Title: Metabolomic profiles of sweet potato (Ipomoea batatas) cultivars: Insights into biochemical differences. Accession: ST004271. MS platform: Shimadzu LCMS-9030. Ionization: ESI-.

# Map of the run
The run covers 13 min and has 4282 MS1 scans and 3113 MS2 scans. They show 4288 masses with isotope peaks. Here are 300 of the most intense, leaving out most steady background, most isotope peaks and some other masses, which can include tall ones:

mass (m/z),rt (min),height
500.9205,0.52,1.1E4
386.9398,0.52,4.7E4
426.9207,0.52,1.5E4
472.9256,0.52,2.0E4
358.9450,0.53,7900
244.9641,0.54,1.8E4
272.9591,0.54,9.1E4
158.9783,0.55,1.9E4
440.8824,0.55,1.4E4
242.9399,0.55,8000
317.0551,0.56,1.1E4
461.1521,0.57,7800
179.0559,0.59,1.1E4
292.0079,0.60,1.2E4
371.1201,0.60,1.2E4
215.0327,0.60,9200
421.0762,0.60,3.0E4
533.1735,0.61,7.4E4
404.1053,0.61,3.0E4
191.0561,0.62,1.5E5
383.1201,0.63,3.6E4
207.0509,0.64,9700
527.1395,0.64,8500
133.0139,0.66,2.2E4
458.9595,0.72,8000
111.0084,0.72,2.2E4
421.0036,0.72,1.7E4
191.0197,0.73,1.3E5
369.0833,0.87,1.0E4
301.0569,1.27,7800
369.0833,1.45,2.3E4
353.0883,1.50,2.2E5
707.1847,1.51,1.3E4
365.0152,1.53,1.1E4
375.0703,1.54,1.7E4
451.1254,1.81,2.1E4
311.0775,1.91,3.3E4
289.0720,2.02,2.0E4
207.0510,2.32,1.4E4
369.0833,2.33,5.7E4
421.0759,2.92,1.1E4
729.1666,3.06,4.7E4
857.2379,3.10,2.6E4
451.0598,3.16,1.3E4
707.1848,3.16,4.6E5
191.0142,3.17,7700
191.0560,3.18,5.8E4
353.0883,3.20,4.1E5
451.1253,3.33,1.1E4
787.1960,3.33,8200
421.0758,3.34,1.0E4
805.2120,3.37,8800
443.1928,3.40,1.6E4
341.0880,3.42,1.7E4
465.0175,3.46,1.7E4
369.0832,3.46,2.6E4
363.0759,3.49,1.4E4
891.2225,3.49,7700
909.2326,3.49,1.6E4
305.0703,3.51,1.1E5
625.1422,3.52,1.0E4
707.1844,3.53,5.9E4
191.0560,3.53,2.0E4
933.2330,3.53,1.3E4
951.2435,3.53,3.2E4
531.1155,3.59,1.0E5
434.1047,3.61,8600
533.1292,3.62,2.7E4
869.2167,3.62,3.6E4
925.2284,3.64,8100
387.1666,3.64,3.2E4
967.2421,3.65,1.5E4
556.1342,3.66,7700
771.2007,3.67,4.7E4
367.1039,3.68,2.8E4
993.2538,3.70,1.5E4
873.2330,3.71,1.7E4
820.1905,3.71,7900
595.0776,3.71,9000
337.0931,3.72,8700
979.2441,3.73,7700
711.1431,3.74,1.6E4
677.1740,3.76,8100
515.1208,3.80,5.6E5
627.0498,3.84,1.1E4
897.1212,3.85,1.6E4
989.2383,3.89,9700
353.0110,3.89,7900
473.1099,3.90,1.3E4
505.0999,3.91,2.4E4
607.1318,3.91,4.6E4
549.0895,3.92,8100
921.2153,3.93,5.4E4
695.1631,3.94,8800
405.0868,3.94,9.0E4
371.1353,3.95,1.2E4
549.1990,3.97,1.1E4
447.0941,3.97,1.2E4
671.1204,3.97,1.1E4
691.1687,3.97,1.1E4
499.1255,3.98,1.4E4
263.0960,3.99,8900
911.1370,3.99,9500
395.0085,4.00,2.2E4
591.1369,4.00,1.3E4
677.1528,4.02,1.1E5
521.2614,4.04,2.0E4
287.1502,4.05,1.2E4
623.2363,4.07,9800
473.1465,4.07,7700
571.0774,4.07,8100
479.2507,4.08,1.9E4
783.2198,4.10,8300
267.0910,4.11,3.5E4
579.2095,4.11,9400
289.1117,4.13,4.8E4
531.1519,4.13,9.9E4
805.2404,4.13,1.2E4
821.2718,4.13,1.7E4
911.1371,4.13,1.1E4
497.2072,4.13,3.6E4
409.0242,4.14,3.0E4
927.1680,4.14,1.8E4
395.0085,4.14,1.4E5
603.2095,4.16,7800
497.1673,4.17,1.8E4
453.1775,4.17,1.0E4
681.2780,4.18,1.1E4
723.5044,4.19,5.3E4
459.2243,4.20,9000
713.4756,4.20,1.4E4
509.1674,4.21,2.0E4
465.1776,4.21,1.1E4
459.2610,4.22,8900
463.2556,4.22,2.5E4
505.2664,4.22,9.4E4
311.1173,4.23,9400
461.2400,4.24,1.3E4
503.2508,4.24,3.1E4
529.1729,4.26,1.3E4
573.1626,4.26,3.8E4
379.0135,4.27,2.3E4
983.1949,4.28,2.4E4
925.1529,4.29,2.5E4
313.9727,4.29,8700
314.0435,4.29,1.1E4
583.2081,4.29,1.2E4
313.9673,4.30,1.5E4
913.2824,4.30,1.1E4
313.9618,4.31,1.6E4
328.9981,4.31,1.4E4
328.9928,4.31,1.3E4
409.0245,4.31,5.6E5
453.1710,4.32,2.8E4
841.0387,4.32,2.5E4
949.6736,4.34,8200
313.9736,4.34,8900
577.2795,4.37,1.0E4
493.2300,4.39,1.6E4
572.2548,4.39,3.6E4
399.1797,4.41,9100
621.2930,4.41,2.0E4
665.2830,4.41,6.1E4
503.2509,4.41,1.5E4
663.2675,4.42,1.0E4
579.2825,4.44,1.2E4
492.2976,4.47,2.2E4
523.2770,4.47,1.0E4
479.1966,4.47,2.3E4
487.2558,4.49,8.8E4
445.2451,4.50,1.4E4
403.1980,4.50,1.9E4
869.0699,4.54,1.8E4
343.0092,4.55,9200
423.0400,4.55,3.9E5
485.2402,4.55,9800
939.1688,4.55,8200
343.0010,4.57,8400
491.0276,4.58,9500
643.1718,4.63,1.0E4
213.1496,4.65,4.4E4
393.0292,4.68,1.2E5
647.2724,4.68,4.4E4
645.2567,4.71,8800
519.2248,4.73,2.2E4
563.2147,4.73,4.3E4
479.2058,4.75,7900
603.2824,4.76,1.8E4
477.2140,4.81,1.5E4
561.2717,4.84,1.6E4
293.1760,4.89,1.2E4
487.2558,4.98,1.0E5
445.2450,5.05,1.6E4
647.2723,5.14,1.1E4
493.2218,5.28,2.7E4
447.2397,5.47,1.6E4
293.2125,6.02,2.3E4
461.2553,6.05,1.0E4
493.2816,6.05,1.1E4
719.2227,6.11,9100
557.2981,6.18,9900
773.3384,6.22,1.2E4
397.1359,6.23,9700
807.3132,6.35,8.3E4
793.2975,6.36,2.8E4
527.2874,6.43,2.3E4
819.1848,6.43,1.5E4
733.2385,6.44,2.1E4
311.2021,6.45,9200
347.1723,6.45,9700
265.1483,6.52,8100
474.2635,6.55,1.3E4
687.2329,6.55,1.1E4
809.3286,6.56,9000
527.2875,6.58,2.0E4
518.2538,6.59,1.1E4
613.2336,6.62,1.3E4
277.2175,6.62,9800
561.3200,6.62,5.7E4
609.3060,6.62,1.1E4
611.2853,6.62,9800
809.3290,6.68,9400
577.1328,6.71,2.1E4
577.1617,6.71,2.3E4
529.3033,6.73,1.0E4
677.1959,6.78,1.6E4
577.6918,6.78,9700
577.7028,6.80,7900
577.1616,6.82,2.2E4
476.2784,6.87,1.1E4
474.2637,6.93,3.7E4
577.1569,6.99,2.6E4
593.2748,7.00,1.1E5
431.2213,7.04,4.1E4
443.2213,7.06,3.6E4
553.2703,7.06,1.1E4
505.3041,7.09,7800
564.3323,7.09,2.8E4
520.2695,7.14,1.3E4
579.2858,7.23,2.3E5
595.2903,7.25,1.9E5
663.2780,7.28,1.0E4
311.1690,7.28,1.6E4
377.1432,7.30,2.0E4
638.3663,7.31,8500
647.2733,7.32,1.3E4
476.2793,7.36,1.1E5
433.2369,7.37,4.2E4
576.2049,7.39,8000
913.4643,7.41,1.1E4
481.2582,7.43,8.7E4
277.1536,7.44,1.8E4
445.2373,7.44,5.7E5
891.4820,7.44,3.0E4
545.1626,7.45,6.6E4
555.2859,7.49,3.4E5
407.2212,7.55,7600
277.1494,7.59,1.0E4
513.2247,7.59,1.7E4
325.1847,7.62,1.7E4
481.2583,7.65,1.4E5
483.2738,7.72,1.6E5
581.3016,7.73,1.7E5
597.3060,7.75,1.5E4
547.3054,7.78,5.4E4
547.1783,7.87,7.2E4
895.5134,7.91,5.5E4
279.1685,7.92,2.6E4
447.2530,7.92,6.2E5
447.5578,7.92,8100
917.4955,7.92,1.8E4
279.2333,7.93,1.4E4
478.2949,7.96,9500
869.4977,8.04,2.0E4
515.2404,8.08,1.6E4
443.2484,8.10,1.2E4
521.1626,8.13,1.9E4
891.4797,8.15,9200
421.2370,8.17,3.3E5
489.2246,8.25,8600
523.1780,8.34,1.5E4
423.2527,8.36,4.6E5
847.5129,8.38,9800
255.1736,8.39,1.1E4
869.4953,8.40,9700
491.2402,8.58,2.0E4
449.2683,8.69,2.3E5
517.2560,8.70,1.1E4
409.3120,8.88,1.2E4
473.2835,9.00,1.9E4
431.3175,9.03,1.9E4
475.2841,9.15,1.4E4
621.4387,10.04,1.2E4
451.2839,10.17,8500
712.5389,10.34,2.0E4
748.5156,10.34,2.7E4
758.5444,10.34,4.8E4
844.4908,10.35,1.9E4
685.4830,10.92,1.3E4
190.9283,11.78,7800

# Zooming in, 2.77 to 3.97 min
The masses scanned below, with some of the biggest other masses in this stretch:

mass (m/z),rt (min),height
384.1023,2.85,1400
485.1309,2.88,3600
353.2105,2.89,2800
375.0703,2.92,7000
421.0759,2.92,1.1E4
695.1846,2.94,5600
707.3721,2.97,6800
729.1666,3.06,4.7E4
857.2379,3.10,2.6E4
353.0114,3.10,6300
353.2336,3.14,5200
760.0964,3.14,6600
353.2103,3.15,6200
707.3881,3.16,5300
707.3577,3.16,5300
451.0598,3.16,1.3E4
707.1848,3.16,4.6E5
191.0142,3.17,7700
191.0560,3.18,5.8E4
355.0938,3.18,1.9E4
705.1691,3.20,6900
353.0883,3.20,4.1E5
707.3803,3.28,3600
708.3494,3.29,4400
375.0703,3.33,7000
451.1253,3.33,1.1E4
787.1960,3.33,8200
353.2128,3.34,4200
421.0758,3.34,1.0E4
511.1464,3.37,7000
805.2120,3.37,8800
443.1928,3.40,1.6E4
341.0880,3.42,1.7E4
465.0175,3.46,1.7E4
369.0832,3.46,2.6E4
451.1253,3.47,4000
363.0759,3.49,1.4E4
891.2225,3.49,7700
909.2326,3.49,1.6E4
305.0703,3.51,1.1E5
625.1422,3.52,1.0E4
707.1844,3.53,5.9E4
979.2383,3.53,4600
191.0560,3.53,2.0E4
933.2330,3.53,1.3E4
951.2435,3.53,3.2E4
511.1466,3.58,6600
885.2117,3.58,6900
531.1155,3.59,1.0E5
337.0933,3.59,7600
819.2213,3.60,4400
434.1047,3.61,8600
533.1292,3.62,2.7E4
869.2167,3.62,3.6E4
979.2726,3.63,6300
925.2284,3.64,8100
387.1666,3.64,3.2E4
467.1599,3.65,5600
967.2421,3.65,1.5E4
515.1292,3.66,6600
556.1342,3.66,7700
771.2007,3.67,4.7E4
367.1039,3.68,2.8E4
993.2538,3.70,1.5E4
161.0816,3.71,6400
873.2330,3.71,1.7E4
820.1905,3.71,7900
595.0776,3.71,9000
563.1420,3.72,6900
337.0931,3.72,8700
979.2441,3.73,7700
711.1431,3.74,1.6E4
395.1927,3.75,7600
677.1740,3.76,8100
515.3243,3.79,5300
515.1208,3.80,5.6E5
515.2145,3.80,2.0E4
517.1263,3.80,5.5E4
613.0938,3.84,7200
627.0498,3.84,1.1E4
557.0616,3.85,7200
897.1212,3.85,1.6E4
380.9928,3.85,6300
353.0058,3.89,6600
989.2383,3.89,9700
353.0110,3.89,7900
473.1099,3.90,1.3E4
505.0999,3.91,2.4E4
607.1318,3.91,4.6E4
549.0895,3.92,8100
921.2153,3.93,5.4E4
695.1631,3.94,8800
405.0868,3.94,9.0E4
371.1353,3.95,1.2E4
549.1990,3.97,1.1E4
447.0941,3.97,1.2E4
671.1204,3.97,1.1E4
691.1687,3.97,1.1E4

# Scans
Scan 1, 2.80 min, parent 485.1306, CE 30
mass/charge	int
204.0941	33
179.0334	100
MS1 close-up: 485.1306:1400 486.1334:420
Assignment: Ion formula C21H25O13-; adduct and structure open. This scan alone may not settle the call.

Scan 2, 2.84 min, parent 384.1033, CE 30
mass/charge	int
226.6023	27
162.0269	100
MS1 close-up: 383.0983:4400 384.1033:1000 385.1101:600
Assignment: Best ion formula, uncertain: C17H19O10-. The selected precursor is its M+1 isotope peak.

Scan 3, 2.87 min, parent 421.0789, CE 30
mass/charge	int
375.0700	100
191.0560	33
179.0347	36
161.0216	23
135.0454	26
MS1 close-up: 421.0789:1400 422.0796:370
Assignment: Ion formula C19H17O11-; adduct and structure open. (p = 0.96).
Peak assignments:
- 135.0454 = C8H7O2-
- 179.0347 = C9H7O4-
- 191.0560 = C7H11O6-
- 375.0700 = C18H15O9- (CH2O2 lost)

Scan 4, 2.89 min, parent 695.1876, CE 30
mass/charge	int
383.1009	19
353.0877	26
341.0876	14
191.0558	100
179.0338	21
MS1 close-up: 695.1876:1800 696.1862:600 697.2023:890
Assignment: Likely formula C31H36O18 ([M-H]-, ion C31H35O18-). (p = 0.78).
Peak assignments:
- 179.0338 = C9H7O4-
- 191.0558 = C7H11O6-
- 341.0876 = C15H17O9-
- 353.0877 = C16H17O9-

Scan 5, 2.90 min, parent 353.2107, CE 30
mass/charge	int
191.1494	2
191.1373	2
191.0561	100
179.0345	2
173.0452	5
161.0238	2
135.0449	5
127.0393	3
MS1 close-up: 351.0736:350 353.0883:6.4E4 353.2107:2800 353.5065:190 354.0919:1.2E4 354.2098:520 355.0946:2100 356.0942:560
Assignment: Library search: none. Formula candidates: C16H34O6P-, score 0.88. The first would be C16H35O6P as [M-H]-. The spectrum may be mixed.

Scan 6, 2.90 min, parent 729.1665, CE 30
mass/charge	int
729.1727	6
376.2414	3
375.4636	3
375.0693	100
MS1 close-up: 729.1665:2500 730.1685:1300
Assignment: Ion formula C32H34NaO18-; adduct and structure open. Another ion of the same compound would help confirm this. (p = 0.98).
Peak assignments:
- 375.0693 = C16H16NaO9-
- 729.1727 = C32H34NaO18- precursor

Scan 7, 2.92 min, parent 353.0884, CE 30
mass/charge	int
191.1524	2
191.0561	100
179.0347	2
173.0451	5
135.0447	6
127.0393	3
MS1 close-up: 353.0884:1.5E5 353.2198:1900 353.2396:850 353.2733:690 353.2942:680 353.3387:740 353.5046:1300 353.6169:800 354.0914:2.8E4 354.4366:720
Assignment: Neutral formula C16H18O9 ([M-H]-); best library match Chlorogenic Acid, SMILES O=C(C=Cc1ccc(O)c(O)c1)OC1CC(O)(C(=O)O)CC(O)C1O. Alternative with the same formula: 1-Caffeoylquinic acid (O=C(C=Cc1ccc(O)c(O)c1)OC1(C(=O)O)CC(O)C(O)C(O)C1). Compound class: Organic oxygen compounds > Organooxygen compounds.
Peak assignments:
- 127.0393 = C6H7O3-
- 135.0447 = C8H7O2-
- 173.0451 = C7H9O5- (C9H8O4 lost)
- 191.0561 = C7H11O6- (C9H6O3 lost)

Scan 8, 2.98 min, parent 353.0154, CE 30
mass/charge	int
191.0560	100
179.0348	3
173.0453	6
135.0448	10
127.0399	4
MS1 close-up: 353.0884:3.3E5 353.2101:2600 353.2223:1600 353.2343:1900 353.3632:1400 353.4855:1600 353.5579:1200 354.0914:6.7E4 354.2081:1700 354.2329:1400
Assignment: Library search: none. Formula candidates: C15H13O6S2-, score 0.33. The spectrum may be mixed.

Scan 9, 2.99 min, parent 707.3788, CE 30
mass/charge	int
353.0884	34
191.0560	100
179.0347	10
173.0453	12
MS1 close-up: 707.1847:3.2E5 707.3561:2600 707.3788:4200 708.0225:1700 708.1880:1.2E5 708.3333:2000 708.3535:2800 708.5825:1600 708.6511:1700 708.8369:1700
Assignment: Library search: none. Formula candidates: C36H55N2O12-, score 0.12. The spectrum may be mixed.

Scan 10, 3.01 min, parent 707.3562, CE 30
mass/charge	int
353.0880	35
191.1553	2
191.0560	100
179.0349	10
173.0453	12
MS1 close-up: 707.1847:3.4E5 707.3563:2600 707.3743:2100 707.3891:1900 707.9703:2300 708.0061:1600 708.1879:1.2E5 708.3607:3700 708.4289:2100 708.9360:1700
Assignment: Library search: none. No formula scored well. The spectrum may be mixed.

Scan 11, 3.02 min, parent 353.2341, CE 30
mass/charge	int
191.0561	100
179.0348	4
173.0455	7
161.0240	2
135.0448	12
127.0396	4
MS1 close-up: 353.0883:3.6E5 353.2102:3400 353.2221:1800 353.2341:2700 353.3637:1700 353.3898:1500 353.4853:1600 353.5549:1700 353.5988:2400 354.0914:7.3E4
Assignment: Ion formula C20H33O5-; adduct and structure open. Some main peaks are unassigned, so the spectrum may be mixed. The spectrum may be mixed.

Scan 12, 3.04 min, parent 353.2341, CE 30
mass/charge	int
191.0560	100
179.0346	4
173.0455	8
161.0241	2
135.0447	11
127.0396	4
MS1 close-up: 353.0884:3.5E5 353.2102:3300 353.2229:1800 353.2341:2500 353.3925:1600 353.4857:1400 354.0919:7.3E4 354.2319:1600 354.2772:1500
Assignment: Ion formula C20H33O5-; adduct and structure open. Some main peaks are unassigned, so the spectrum may be mixed. The spectrum may be mixed.

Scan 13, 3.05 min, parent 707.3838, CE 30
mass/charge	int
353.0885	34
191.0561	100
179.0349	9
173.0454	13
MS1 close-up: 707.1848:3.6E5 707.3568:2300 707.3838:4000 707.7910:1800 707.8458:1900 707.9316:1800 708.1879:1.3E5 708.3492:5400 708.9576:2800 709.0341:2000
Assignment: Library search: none. Formula candidates: C41H55O10-, score 0.20. The spectrum may be mixed.

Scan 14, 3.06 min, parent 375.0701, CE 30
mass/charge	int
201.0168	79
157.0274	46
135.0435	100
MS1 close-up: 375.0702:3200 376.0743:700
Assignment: Appears at about the same time as scan 3, which has this ion among its fragments, so it may be a piece broken off in the ion source. Without that clue: [M+Na-2H]- of C16H18O9, probably Chlorogenic Acid, O=C(C=Cc1ccc(O)c(O)c1)OC1CC(O)(C(=O)O)CC(O)C1O. (p = 0.79). Likely class: Cinnamic acids and derivatives. Another ion of the same compound would help confirm this.
Peak assignments:
- 135.0435 = C6H8NaO2-
- 157.0274 = C8H6NaO2-
- 201.0168 = C9H6NaO4- (C7H10O5 lost)

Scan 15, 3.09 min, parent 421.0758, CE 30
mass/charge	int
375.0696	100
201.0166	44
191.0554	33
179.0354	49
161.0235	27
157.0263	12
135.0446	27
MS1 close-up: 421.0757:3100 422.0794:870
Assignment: Elutes with scan 14, and the two masses fit one molecule, C16H18O9, as [M+Na-2H]- there and [M-H+HCOONa]- here. The ion is then C17H18NaO11-.
Peak assignments:
- 135.0446 = C8H7O2-
- 157.0263 = C8H6NaO2-
- 161.0235 = C9H5O3-
- 179.0354 = C9H7O4-
- 191.0554 = C7H11O6-
- 201.0166 = C9H6NaO4-
- 375.0696 = C16H16NaO9- (CH2O2 lost)

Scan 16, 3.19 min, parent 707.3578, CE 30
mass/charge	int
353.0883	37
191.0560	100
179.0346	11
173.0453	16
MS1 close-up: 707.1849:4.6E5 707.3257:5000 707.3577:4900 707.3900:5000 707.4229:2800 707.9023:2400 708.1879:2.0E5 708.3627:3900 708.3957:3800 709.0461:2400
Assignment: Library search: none. Formula candidates: C39H51N2O10-, score 0.12. The spectrum may be mixed.

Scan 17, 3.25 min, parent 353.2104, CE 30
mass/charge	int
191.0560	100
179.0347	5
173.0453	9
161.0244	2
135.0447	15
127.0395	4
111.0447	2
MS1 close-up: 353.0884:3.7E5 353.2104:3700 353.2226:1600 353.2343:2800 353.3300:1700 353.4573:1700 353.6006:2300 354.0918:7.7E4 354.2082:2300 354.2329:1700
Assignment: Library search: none. Formula candidates: C16H34O6P-, score 0.86. The first would be C16H35O6P as [M-H]-. The spectrum may be mixed.

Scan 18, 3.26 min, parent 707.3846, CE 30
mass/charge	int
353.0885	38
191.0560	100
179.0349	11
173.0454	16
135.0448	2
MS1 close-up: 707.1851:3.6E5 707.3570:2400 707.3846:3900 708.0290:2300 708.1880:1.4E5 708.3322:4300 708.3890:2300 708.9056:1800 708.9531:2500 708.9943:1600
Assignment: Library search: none. Formula candidates: C38H59O10S-, score 0.10; C41H55O10-, score 0.08. The spectrum may be mixed.

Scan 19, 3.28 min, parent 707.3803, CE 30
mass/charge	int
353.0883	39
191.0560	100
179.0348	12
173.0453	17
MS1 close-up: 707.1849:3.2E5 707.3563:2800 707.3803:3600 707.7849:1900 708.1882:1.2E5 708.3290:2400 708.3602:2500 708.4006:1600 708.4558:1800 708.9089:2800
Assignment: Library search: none. Formula candidates: C41H55O10-, score 0.68. The first would be C41H56O10 as [M-H]-. Assuming C41H55O10-: assigned product ions: 353.0883 C16H17O9-, 191.0560 C7H11O6-, 179.0348 C9H7O4-, 173.0453 C7H9O5-. The spectrum may be mixed.

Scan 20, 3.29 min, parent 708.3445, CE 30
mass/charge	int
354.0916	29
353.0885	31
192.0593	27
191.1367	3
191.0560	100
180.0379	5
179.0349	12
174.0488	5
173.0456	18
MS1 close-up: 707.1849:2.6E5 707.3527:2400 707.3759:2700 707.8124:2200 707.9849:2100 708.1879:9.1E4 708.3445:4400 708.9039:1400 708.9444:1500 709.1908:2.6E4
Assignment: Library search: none. No formula scored well. The spectrum may be mixed.

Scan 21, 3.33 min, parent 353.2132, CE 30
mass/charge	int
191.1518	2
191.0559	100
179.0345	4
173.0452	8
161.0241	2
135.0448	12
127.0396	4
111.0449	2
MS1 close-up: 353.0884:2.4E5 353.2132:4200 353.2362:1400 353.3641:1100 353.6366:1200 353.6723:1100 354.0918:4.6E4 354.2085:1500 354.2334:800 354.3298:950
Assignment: Best ion formula, uncertain: C23H29O3-. Another ion of the same compound would help confirm this. Some main peaks are unassigned, so the spectrum may be mixed. The spectrum may be mixed.

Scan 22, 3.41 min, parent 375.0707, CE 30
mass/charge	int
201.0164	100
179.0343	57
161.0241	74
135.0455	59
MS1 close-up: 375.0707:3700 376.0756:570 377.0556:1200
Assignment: Best ion formula, uncertain: C16H14F3O7-. Another ion of the same compound would help confirm this. (p = 0.75).
Peak assignments:
- 161.0241 = C9H5O3-
- 179.0343 = C9H7O4- (C7H7F3O3 lost)

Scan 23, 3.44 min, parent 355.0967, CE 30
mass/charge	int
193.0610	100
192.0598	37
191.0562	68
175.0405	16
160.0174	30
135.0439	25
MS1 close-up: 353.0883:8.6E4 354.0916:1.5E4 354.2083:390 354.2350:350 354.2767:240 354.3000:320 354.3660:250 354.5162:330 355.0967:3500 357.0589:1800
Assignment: Best ion formula, uncertain: C16H17O9-. The selected precursor is its M+2 isotope peak.

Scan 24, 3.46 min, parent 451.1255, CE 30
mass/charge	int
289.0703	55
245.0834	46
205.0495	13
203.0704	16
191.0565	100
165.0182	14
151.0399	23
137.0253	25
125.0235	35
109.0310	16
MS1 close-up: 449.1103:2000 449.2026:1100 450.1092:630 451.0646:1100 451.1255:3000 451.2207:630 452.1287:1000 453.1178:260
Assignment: Likely formula C21H24O11 ([M-H]-, ion C21H23O11-). (p = 0.97). Likely class: Flavonoids.
Chance of each structure for C21H24O11 [M-H]-:
- 22% Catechin 7-O-glucopyranoside, OCC1OC(Oc2cc(O)c3c(c2)OC(c2ccc(O)c(O)c2)C(O)C3)C(O)C(O)C1O
- 10% Catechin-5-O-glucoside, OCC1OC(Oc2cc(O)cc3c2CC(O)C(c2ccc(O)c(O)c2)O3)C(O)C(O)C1O
- 3% Catechin 3-O-glucose, OCC1OC(OC2Cc3c(O)cc(O)cc3OC2c2ccc(O)c(O)c2)C(O)C(O)C1O
- 3% Catechin 3'-glucoside, OCC1OC(Oc2cc(C3Oc4cc(O)cc(O)c4CC3O)ccc2O)C(O)C(O)C1O
- 62% not listed
Peak assignments:
- 125.0235 = C6H5O3-
- 151.0399 = C8H7O3-
- 165.0182 = C8H5O4-
- 191.0565 = C7H11O6-
- 203.0704 = C12H11O3-
- 205.0495 = C11H9O4-
- 289.0703 = C15H13O6- (C6H10O5 lost)

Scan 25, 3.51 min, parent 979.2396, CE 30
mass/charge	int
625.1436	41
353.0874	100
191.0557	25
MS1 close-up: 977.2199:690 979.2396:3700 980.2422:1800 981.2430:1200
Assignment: Best ion formula, uncertain: C43H47O26-. (p = 0.64).
Peak assignments:
- 191.0557 = C7H11O6-
- 353.0874 = C16H17O9-
- 625.1436 = C20H33O22-

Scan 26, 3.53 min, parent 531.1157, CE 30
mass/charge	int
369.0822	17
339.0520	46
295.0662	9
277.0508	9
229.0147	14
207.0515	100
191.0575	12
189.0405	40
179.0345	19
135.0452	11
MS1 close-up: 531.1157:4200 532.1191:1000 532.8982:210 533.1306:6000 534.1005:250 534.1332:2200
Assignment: Best ion formula, uncertain: C23H24NaO13-. Another ion of the same compound would help confirm this. (p = 0.81).
Peak assignments:
- 135.0452 = C8H7O2-
- 179.0345 = C9H7O4-
- 189.0405 = C7H9O6-
- 207.0515 = C7H11O7-
- 277.0508 = C17H9O4-
- 295.0662 = C10H15O10-
- 339.0520 = C18H11O7-
- 369.0822 = C16H17O10- (C7H7NaO3 lost)

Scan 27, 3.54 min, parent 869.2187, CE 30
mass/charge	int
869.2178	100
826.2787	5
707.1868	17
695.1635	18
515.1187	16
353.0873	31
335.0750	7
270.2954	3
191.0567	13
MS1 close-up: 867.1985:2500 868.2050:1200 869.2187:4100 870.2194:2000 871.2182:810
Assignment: Likely formula C41H42O21 ([M-H]-, ion C41H41O21-). (p = 0.78).
Peak assignments:
- 191.0567 = C7H11O6-
- 353.0873 = C16H17O9-
- 515.1187 = C25H23O12-
- 869.2178 = C41H41O21- precursor

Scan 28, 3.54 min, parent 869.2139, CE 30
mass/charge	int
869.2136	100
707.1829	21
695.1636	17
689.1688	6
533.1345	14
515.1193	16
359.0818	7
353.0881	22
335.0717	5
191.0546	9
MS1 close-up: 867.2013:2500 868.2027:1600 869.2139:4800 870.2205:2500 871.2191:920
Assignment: Likely formula C41H42O21 ([M-H]-, ion C41H41O21-). (p = 0.80).
Peak assignments:
- 353.0881 = C16H17O9-
- 359.0818 = C11H19O13-
- 515.1193 = C25H23O12-
- 533.1345 = C18H29O18-
- 707.1829 = C32H35O18- (C9H6O3 lost)
- 869.2136 = C41H41O21- precursor

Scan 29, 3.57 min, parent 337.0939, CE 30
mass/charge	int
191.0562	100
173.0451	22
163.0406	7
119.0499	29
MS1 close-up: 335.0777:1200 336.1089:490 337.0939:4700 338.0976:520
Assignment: [M-H]- of C16H18O8; best candidate, uncertain: O=C(C=Cc1ccc(O)cc1)OC1CC(O)(C(=O)O)CC(O)C1O. (p = 0.58). Likely class: Organooxygen compounds.
Chance of each structure for C16H18O8 [M-H]-:
- 58% O=C(C=Cc1ccc(O)cc1)OC1CC(O)(C(=O)O)CC(O)C1O
- 8% O=C(C=Cc1ccc(O)cc1)OC1(C(=O)O)CC(O)C(O)C(O)C1
- 3% 4-P-Coumaroylquinic acid, O=C(C=Cc1ccc(O)cc1)OC1C(O)CC(O)(C(=O)O)CC1O
- 31% not listed
Peak assignments:
- 119.0499 = C8H7O-
- 163.0406 = C9H7O3- (C7H10O5 lost)
- 173.0451 = C7H9O5- (C9H8O3 lost)
- 191.0562 = C7H11O6- (C9H6O2 lost)

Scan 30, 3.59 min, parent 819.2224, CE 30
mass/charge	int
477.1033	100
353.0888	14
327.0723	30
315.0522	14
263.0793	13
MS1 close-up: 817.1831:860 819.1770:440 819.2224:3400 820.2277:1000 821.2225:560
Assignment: Best ion formula, uncertain: C34H43O23-. (p = 0.77).
Peak assignments:
- 315.0522 = C16H11O7-
- 327.0723 = C14H15O9-
- 353.0888 = C16H17O9-
- 477.1033 = C22H21O12-

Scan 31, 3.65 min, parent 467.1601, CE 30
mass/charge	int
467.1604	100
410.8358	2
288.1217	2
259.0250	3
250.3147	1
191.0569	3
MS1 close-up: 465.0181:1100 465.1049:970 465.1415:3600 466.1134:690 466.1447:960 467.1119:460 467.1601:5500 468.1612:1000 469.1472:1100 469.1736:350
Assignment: Best ion formula, uncertain: C19H31O11S-. This scan alone may not settle the call.

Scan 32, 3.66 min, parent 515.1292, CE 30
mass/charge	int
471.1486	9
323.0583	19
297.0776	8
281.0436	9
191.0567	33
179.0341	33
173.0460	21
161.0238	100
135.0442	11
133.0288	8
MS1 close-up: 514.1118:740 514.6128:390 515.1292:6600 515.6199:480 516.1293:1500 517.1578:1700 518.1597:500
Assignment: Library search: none. Formula candidates: C17H28N2O14P-, score 0.32.

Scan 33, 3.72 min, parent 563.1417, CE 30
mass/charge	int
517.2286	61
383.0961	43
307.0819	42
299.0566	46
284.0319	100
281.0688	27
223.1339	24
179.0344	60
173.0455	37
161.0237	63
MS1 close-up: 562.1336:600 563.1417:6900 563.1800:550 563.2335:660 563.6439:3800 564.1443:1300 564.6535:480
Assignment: Best ion formula, uncertain: C26H27O14-. Another ion of the same compound would help confirm this. (p = 0.77).
Peak assignments:
- 161.0237 = C9H5O3-
- 173.0455 = C7H9O5-
- 179.0344 = C9H7O4-
- 223.1339 = C13H19O3-
- 284.0319 = C15H8O6-•
- 299.0566 = C16H11O6-
- 307.0819 = C15H15O7-
- 383.0961 = C17H19O10- (C9H8O4 lost)

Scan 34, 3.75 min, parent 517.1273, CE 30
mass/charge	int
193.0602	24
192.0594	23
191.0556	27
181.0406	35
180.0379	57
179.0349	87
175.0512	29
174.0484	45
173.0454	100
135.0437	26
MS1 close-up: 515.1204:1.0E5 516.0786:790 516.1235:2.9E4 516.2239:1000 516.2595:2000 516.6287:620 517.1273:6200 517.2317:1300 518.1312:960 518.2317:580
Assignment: Ion formula C25H23O12-; adduct and structure open. The selected precursor is its M+2 isotope peak.

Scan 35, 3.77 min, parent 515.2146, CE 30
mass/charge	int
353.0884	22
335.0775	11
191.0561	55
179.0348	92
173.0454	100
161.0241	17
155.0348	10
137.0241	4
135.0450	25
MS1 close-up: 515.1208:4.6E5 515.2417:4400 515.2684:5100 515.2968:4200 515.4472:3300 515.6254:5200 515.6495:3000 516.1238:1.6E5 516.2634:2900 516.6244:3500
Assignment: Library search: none. Formula candidates: C24H35O12-, score 0.94. The first would be C24H36O12 as [M-H]-. Assuming C24H35O12-: assigned ions: 353.0884 C16H17O9-, 191.0561 C7H11O6-, 179.0348 C9H7O4-, 173.0454 C7H9O5-, 161.0241 C9H5O3-, 155.0348 C7H7O4-, 137.0241 C7H5O3-, 135.0450 C8H7O2-. The spectrum may be mixed.

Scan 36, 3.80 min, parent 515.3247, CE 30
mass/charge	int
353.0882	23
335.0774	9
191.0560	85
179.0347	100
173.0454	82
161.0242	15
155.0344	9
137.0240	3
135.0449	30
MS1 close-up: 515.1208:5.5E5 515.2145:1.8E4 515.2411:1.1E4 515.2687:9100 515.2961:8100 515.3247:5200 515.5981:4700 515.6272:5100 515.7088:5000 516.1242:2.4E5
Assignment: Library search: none. Formula candidates: C24H51O9S-, score 0.09. The spectrum may be mixed.

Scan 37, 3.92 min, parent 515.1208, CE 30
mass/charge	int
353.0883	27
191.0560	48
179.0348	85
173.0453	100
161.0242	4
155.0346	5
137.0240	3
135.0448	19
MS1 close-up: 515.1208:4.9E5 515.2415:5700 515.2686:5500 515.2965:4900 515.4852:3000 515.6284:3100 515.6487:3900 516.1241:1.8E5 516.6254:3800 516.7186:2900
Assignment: Ion formula C25H23O12-; adduct and structure open. (p = 1.00). Likely class: Organooxygen compounds. May be an in-source fragment.
Peak assignments:
- 135.0448 = C8H7O2-
- 155.0346 = C7H7O4-
- 161.0242 = C9H5O3-
- 173.0453 = C7H9O5-
- 179.0348 = C9H7O4-
- 191.0560 = C7H11O6-
- 353.0883 = C16H17O9- (C9H6O3 lost)

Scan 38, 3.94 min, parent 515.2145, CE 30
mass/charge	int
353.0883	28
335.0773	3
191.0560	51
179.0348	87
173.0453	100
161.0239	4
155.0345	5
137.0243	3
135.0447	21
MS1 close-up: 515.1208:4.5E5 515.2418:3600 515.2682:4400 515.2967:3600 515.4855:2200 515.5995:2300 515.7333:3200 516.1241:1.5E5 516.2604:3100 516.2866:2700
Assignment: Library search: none. Formula candidates: C24H35O12-, score 0.93. The first would be C24H36O12 as [M-H]-. Assuming C24H35O12-: assigned ions: 353.0883 C16H17O9-, 191.0560 C7H11O6-, 179.0348 C9H7O4-, 173.0453 C7H9O5-, 161.0239 C9H5O3-, 155.0345 C7H7O4-, 135.0447 C8H7O2-. The spectrum may be mixed.

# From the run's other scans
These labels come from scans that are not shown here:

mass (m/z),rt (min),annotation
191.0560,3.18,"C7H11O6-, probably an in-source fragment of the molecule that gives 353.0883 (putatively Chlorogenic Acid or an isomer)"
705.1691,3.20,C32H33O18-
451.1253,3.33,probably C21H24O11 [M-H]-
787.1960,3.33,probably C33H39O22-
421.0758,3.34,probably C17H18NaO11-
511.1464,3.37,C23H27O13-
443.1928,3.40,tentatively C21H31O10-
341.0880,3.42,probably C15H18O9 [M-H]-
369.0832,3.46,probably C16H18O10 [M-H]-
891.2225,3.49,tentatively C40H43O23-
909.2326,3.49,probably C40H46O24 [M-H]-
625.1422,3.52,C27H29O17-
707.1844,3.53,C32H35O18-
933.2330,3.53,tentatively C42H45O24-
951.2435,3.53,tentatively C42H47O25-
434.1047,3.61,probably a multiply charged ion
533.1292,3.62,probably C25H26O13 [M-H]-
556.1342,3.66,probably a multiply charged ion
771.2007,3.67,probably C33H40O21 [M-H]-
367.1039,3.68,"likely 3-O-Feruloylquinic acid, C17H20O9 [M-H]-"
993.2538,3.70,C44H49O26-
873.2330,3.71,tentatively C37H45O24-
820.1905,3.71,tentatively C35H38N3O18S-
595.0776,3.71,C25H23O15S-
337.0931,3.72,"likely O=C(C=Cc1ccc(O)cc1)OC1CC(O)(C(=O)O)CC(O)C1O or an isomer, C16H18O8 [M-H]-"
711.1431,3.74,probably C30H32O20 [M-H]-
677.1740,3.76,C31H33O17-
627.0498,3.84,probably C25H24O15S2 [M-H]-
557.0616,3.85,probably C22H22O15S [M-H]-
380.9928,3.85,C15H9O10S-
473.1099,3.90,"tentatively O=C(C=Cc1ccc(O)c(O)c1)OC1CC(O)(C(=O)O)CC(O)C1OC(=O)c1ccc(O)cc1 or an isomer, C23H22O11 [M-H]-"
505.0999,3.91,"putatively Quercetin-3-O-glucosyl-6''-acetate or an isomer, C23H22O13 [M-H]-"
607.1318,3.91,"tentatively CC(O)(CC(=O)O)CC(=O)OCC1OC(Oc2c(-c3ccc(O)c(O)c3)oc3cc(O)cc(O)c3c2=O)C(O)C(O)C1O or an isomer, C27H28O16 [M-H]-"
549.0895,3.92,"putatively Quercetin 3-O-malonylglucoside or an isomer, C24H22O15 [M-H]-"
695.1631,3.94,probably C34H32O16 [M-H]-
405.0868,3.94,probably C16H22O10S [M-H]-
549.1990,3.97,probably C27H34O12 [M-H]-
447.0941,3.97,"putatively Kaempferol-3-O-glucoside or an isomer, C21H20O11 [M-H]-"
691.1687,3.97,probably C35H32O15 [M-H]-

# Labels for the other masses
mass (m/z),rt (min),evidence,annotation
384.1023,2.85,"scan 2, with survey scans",probably an isotope peak of 383.0989
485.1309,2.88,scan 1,probably C21H25O13-
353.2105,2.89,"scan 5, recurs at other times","no label (perhaps background, or a peak's tail)"
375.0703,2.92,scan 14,"likely Chlorogenic Acid, C16H18O9 [M+Na-2H]-"
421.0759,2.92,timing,probably [M-H+HCOONa]- of the molecule that gives 375.0703 (likely Chlorogenic Acid)
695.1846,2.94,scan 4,probably C31H36O18 [M-H]-
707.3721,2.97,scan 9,no label
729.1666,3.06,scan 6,probably C32H34NaO18-
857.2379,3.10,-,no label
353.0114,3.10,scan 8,no label
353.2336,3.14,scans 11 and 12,probably C20H33O5- (the spectrum may be mixed)
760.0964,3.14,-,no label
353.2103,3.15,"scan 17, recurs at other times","no label (perhaps background, or a peak's tail)"
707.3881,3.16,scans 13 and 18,no label
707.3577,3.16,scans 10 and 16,no label
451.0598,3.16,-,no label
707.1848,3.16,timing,probably [2M-H]- of the molecule that gives 353.0883 (putatively Chlorogenic Acid or an isomer)
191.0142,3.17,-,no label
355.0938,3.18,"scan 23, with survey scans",probably an isotope peak of 353.0883
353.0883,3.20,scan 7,"putatively Chlorogenic Acid or an isomer, C16H18O9 [M-H]-"
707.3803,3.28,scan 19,no label
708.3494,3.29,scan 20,no label
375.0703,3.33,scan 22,tentatively C16H14F3O7-
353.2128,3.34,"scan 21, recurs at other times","tentatively C23H29O3- (the spectrum may be mixed) (perhaps background, or a peak's tail)"
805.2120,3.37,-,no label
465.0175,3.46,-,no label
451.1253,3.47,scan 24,probably C21H24O11 [M-H]-
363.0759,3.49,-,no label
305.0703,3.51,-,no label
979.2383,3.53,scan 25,tentatively C43H47O26-
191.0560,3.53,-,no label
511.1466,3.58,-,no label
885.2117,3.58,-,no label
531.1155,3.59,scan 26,tentatively C23H24NaO13-
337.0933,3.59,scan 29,"tentatively O=C(C=Cc1ccc(O)cc1)OC1CC(O)(C(=O)O)CC(O)C1O, C16H18O8 [M-H]-"
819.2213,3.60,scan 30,tentatively C34H43O23-
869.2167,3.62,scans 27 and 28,probably C41H42O21 [M-H]-
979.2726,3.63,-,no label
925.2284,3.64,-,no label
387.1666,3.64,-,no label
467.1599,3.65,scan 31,tentatively C19H31O11S-
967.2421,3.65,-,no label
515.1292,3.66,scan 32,no label
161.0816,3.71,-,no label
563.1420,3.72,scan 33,tentatively C26H27O14-
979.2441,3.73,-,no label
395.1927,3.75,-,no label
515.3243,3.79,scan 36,no label
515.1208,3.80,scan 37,C25H23O12-
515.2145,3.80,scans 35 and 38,no label
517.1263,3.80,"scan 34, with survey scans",probably an isotope peak of 515.1208
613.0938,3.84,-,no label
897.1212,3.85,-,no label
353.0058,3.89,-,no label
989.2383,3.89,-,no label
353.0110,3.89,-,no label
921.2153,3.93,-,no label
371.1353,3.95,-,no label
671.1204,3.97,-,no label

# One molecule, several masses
- At 2.92 min, 2 masses probably come from one molecule, likely Chlorogenic Acid (C16H18O9): 375.0703 [M+Na-2H]- and 421.0759 [M-H+HCOONa]-.
- At 3.20 min, 3 masses probably come from one molecule, putatively Chlorogenic Acid or an isomer (C16H18O9): 353.0883 [M-H]-, 707.1848 [2M-H]- and 191.0560 fragment.